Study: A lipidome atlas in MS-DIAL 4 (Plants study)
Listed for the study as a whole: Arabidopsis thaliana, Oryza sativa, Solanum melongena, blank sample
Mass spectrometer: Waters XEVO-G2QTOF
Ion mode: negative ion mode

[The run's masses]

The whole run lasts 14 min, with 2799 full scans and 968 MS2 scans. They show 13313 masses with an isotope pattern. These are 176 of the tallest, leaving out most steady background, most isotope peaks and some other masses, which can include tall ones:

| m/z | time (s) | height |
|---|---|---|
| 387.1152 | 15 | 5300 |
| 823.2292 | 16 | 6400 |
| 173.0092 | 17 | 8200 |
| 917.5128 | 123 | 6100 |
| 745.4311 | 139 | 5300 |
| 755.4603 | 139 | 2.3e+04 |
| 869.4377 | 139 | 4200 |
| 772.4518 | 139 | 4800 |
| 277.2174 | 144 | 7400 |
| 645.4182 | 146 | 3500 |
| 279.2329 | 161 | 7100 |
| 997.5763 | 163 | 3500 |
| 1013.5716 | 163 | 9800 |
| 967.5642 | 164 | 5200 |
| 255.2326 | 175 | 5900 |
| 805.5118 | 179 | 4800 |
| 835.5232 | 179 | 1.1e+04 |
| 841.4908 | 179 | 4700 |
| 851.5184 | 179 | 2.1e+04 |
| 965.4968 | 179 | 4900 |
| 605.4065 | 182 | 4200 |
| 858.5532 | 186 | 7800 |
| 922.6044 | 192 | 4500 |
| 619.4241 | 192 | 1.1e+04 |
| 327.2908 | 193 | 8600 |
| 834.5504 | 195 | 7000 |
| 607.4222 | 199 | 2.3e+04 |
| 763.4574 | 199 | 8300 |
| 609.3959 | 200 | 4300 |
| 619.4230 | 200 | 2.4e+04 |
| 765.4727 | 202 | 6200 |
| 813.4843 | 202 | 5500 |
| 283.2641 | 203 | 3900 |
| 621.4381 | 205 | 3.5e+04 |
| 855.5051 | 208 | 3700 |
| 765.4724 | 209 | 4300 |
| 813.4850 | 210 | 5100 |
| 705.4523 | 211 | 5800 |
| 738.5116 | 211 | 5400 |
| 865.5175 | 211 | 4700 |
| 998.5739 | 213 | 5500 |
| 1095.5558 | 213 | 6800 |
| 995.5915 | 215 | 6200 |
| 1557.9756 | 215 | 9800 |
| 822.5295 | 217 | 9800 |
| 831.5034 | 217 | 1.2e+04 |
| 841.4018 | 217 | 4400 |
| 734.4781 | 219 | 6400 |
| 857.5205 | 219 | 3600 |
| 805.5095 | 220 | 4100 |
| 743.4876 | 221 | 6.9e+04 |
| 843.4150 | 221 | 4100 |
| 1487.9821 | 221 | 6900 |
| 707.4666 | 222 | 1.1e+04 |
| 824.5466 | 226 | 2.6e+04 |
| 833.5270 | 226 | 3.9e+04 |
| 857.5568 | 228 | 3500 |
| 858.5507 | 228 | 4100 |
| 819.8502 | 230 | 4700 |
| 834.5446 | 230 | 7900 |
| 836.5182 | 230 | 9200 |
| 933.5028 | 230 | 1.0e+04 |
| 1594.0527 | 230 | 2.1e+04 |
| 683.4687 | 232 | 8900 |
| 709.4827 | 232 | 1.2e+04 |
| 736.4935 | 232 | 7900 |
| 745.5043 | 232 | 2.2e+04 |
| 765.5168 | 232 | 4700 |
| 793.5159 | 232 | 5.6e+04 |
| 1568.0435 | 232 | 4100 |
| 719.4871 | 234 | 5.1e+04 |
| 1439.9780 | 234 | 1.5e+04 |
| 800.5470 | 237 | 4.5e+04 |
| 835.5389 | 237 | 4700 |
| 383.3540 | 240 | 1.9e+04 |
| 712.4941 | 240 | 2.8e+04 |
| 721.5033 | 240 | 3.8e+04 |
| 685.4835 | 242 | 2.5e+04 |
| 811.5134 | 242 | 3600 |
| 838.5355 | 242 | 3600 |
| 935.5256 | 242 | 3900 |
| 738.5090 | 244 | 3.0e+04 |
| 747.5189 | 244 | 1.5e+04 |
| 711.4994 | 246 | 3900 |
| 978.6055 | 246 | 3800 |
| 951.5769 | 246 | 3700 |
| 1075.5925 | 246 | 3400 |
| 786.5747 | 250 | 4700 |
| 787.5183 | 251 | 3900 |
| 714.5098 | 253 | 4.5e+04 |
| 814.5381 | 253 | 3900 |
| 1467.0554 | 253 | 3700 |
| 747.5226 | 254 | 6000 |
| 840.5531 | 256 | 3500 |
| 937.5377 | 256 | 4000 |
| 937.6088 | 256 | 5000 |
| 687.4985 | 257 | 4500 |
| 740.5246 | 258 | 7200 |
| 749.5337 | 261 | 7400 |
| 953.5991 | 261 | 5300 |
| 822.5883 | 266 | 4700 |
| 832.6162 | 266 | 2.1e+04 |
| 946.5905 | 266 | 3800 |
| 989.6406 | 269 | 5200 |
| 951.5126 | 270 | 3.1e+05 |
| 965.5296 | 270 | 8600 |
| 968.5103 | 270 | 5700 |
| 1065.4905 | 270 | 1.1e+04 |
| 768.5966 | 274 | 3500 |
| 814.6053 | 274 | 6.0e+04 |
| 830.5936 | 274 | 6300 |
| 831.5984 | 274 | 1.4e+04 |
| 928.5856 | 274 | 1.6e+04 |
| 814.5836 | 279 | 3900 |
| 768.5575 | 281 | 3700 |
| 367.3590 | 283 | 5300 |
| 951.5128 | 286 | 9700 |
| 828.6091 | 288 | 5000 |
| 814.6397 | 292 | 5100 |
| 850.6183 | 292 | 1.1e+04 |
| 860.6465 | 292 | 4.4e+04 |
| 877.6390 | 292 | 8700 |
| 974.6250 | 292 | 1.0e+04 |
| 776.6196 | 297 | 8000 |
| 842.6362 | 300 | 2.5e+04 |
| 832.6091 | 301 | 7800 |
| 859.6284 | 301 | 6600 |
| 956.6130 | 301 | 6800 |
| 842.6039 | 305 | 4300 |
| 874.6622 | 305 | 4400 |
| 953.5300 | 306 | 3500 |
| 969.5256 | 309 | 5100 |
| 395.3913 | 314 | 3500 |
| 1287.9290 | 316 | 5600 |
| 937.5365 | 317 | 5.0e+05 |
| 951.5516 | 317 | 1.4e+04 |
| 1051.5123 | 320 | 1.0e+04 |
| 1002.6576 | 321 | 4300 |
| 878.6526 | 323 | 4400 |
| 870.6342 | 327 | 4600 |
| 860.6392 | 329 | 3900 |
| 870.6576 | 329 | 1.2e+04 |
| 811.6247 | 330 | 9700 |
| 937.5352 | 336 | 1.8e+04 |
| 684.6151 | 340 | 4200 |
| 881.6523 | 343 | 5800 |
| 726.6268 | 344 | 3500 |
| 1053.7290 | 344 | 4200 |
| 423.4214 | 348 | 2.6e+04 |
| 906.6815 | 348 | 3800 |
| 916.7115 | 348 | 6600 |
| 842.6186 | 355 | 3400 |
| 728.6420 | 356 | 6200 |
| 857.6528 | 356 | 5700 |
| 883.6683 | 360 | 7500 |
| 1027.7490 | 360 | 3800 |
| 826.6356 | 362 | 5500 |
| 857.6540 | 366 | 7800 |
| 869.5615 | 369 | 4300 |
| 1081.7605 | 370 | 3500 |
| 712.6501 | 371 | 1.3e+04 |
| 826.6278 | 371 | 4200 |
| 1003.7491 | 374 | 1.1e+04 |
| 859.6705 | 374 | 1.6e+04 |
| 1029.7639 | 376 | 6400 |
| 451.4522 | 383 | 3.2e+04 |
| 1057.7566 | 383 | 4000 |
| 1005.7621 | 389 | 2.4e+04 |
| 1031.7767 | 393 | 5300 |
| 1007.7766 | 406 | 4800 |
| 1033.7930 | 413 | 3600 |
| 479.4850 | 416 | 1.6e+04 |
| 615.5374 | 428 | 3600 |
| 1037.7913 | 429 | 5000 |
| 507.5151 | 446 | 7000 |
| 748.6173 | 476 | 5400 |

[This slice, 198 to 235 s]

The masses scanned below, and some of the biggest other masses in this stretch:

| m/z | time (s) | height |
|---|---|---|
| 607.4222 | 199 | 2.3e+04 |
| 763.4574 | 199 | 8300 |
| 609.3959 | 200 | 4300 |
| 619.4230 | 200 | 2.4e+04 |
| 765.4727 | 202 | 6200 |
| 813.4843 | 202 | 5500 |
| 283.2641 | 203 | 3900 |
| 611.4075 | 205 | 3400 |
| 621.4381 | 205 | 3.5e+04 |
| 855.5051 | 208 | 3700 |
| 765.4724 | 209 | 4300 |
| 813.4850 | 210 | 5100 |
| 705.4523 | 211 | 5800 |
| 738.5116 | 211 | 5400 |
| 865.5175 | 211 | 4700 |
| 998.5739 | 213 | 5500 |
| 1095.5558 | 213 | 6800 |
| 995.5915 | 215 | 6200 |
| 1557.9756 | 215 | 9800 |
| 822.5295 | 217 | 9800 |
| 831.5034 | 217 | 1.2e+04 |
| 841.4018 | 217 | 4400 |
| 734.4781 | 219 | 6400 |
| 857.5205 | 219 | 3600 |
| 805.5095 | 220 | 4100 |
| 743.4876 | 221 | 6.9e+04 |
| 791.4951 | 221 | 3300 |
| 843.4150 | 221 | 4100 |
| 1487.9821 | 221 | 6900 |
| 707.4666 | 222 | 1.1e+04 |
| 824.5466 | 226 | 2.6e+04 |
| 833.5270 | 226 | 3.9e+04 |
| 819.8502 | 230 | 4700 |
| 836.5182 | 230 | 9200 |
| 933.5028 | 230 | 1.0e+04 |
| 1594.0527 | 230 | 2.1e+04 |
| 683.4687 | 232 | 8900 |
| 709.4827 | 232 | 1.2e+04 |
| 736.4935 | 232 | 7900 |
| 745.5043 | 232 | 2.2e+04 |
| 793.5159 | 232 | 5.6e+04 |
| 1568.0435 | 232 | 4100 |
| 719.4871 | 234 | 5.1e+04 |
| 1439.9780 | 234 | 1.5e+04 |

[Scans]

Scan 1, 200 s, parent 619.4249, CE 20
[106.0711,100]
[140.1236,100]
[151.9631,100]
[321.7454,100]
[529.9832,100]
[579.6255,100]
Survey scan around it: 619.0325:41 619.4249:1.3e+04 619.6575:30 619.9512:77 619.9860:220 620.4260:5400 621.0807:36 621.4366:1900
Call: Tentative composition C36H59O8-. A better scan would help confirm this. Much of the strong signal is not assigned to this ion.

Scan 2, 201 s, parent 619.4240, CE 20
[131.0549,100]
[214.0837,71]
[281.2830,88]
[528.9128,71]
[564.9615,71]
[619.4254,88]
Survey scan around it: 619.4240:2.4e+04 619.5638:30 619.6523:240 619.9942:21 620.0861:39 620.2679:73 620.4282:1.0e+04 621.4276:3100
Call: Tentative composition C36H59O8-. A better scan would help confirm this.

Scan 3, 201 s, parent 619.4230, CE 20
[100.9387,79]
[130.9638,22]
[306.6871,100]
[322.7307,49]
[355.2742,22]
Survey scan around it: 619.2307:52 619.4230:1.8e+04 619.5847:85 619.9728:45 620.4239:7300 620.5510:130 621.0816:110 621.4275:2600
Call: Tentative composition C36H59O8-. A better scan would help confirm this. Much of the strong signal is not assigned to this ion.

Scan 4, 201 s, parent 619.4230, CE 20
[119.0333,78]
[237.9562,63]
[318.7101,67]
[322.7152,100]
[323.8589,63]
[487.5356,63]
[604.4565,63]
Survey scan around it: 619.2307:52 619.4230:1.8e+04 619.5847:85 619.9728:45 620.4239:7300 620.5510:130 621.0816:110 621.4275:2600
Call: Tentative composition C36H59O8-. Much of the strong signal is not assigned to this ion.

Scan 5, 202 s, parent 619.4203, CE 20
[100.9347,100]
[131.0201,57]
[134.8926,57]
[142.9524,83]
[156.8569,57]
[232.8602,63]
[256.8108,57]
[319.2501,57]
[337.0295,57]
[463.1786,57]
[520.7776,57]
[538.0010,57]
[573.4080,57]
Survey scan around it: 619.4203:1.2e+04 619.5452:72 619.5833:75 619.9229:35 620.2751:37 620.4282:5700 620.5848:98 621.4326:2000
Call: Tentative composition C36H59O8-. A better scan would help confirm this. Much of the strong signal is not assigned to this ion.

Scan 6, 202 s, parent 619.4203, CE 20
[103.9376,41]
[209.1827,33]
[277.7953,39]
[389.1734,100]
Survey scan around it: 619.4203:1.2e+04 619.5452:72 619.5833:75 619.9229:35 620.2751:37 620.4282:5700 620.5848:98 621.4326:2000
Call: Tentative composition C36H59O8-. A better scan would help confirm this. Much of the strong signal is not assigned to this ion.

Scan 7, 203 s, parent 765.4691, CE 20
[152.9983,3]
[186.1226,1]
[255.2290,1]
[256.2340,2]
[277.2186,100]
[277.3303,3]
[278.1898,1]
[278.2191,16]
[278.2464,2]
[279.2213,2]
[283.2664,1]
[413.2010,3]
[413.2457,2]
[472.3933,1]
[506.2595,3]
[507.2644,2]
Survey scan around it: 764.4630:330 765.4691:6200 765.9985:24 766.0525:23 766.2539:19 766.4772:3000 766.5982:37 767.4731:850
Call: Tentative composition C42H70O10P-. Another ion of the same compound would help confirm this. Estimated probability 0.56.
Assigned peaks: 277.2186 = C18H29O2-

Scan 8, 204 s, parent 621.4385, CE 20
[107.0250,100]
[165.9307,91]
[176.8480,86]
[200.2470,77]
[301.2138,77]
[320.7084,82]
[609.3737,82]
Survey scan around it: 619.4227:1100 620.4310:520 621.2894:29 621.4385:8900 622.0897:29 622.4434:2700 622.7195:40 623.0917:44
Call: Tentative composition C36H61O8-. A better scan would help confirm this. Much of the strong signal is not assigned to this ion.

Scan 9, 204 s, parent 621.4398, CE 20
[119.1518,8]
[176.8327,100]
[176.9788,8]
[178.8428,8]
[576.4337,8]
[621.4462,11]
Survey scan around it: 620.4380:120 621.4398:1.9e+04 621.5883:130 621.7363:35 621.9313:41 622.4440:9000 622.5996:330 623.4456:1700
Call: Tentative composition C36H61O8-. Much of the strong signal is not assigned to this ion.

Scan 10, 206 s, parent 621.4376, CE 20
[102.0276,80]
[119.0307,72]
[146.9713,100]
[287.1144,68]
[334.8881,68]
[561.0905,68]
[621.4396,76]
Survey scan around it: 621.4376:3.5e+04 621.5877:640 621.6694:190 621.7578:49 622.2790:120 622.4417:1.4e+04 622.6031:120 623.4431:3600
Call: Tentative composition C36H61O8-. Much of the strong signal is not assigned to this ion.

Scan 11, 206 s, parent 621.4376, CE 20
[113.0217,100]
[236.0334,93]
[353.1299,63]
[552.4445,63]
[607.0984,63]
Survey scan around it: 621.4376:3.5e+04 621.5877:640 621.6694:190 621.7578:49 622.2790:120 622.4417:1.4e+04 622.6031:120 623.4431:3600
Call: Tentative composition C36H61O8-. Much of the strong signal is not assigned to this ion.

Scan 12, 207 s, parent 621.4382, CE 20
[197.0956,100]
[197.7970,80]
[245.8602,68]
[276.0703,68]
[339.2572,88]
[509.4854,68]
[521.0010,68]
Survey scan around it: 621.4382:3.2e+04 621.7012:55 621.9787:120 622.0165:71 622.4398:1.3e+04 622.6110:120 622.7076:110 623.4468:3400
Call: Tentative composition C36H61O8-. A better scan would help confirm this. Much of the strong signal is not assigned to this ion.

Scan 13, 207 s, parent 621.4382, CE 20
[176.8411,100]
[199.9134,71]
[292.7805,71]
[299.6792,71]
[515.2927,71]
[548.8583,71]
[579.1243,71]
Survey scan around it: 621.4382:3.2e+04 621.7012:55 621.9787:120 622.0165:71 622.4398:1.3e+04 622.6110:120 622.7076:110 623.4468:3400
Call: Tentative composition C36H61O8-. Much of the strong signal is not assigned to this ion.

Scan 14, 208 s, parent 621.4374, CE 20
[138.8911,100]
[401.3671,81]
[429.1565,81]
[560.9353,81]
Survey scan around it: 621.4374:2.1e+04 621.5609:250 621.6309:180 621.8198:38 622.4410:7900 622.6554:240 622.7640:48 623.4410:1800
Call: Tentative composition C36H61O8-. Much of the strong signal is not assigned to this ion.

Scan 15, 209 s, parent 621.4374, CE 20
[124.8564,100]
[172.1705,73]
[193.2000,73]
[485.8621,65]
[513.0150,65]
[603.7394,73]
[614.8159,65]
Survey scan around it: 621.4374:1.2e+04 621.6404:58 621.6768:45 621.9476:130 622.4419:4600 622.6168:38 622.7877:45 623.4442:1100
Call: Tentative composition C36H61O8-. Much of the strong signal is not assigned to this ion.

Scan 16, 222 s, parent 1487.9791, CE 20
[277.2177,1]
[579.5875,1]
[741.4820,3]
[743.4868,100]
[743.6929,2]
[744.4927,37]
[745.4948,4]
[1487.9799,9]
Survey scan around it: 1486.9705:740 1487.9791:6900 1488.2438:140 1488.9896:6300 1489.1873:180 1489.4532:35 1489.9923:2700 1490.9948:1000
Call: Ion formula C80H145O20P2-; adduct and structure open. Another ion of the same compound would help confirm this. Much of the strong signal is not assigned to this ion.

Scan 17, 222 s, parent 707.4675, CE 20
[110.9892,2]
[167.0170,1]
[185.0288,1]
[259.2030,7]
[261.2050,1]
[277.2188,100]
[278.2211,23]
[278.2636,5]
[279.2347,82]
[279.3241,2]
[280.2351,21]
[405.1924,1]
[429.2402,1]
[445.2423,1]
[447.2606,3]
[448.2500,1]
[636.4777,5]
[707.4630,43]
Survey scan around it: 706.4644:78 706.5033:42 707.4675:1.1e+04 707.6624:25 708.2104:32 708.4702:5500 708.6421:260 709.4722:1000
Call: Tentative composition C40H68O8P-. The call may need more than this one scan. Estimated probability 0.74.
Structure candidates for C40H69O8P [M-H]-, most likely first: CCCCCC=CCC=CCC=CCCCCC(=O)OCC(COP(=O)(O)OC)OC(=O)CCCCCCCC=CCC=CCCCCC (in silico) (10%); not listed (90%)
Assigned peaks: 707.4630 = precursor; 279.2347 = C18H31O2-; 277.2188 = C18H29O2-

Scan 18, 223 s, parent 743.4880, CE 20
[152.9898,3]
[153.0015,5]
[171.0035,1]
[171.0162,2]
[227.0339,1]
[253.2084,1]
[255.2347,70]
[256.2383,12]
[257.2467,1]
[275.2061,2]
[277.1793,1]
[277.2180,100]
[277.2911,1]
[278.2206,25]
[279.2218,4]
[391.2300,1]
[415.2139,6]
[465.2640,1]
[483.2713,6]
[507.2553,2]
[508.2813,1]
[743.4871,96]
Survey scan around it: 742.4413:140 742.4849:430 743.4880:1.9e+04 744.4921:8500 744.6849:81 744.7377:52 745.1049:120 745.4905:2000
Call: Ion formula C40H72O10P-; adduct and structure open. A better scan would help confirm this.

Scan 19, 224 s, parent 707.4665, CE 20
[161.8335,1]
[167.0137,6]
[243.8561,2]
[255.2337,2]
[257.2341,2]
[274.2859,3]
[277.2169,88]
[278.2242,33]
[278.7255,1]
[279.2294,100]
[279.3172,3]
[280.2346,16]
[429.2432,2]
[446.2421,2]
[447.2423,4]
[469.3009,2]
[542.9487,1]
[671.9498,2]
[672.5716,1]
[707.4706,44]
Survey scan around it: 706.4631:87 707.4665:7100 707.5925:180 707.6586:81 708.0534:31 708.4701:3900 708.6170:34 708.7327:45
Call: Tentative composition C40H68O8P-. The call may need more than this one scan. Estimated probability 0.77.
Structure candidates for C40H69O8P [M-H]-, most likely first: CCCCCC=CCC=CCC=CCCCCC(=O)OCC(COP(=O)(O)OC)OC(=O)CCCCCCCC=CCC=CCCCCC (in silico) (11%); not listed (89%)
Assigned peaks: 707.4706 = precursor; 278.2242 = C18H30O2-•; 277.2169 = C18H29O2-

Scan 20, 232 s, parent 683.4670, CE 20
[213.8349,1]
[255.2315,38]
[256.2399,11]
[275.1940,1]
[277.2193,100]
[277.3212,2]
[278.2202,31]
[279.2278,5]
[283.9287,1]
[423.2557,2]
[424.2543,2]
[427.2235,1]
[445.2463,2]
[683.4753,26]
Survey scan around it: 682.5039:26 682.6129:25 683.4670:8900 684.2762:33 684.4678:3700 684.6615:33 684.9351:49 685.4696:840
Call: Ion formula C38H68O8P-; adduct and structure open. A better scan would help confirm this.

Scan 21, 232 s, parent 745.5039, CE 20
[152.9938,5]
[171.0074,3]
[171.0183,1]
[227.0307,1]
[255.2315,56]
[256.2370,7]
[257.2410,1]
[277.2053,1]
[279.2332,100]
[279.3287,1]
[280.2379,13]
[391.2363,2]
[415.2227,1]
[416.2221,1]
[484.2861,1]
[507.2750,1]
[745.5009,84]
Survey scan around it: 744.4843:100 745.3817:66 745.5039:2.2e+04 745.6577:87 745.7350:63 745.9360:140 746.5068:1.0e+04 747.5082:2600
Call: Tentative composition C40H74O10P-.
Assigned peaks: 745.5009 = precursor; 279.2332 = C18H31O2-

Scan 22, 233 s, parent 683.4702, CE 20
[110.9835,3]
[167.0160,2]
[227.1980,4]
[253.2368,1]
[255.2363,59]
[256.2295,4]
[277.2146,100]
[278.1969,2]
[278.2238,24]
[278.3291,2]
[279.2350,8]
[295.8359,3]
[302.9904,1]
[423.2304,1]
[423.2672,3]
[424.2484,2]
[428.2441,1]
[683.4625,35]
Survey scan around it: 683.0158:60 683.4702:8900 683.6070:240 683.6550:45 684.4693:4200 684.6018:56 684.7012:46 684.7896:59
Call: Ion formula C38H68O8P-; adduct and structure open. A better scan would help confirm this.

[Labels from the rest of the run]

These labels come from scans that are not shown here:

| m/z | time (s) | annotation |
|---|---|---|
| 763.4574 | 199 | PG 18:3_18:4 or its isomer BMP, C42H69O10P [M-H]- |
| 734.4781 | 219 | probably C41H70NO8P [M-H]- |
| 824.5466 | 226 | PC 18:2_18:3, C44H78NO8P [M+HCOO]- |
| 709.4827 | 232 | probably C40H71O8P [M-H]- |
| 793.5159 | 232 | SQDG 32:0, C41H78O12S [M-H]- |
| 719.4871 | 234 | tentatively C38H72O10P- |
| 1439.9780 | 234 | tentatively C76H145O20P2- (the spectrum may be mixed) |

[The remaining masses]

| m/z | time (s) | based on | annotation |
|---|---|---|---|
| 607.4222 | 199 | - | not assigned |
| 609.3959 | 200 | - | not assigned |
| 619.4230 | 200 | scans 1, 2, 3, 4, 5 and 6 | tentatively C36H59O8- (the spectrum may be mixed) |
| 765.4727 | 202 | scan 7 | tentatively C42H70O10P- |
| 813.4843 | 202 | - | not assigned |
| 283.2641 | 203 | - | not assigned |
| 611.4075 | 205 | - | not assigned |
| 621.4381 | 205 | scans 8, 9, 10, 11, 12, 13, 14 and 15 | tentatively C36H61O8- (the spectrum may be mixed) |
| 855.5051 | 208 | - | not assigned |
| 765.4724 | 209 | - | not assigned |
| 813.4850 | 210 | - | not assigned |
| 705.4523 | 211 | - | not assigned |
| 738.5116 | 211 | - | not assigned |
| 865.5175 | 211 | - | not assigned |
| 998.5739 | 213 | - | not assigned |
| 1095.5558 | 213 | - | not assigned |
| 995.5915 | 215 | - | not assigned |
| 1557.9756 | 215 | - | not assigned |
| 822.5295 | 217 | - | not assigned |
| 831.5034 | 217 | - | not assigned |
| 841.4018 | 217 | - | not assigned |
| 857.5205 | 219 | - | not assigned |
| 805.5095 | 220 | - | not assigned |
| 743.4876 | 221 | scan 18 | probably C40H72O10P- |
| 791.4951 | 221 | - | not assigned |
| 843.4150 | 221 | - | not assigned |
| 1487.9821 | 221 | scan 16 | probably C80H145O20P2- (the spectrum may be mixed) |
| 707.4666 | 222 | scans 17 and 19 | tentatively C40H68O8P- |
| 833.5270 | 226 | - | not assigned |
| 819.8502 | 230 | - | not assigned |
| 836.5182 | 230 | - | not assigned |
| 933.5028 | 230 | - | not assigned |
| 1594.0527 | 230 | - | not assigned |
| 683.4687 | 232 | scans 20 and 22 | probably C38H68O8P- |
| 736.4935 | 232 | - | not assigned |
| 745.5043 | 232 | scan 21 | tentatively C40H74O10P- |
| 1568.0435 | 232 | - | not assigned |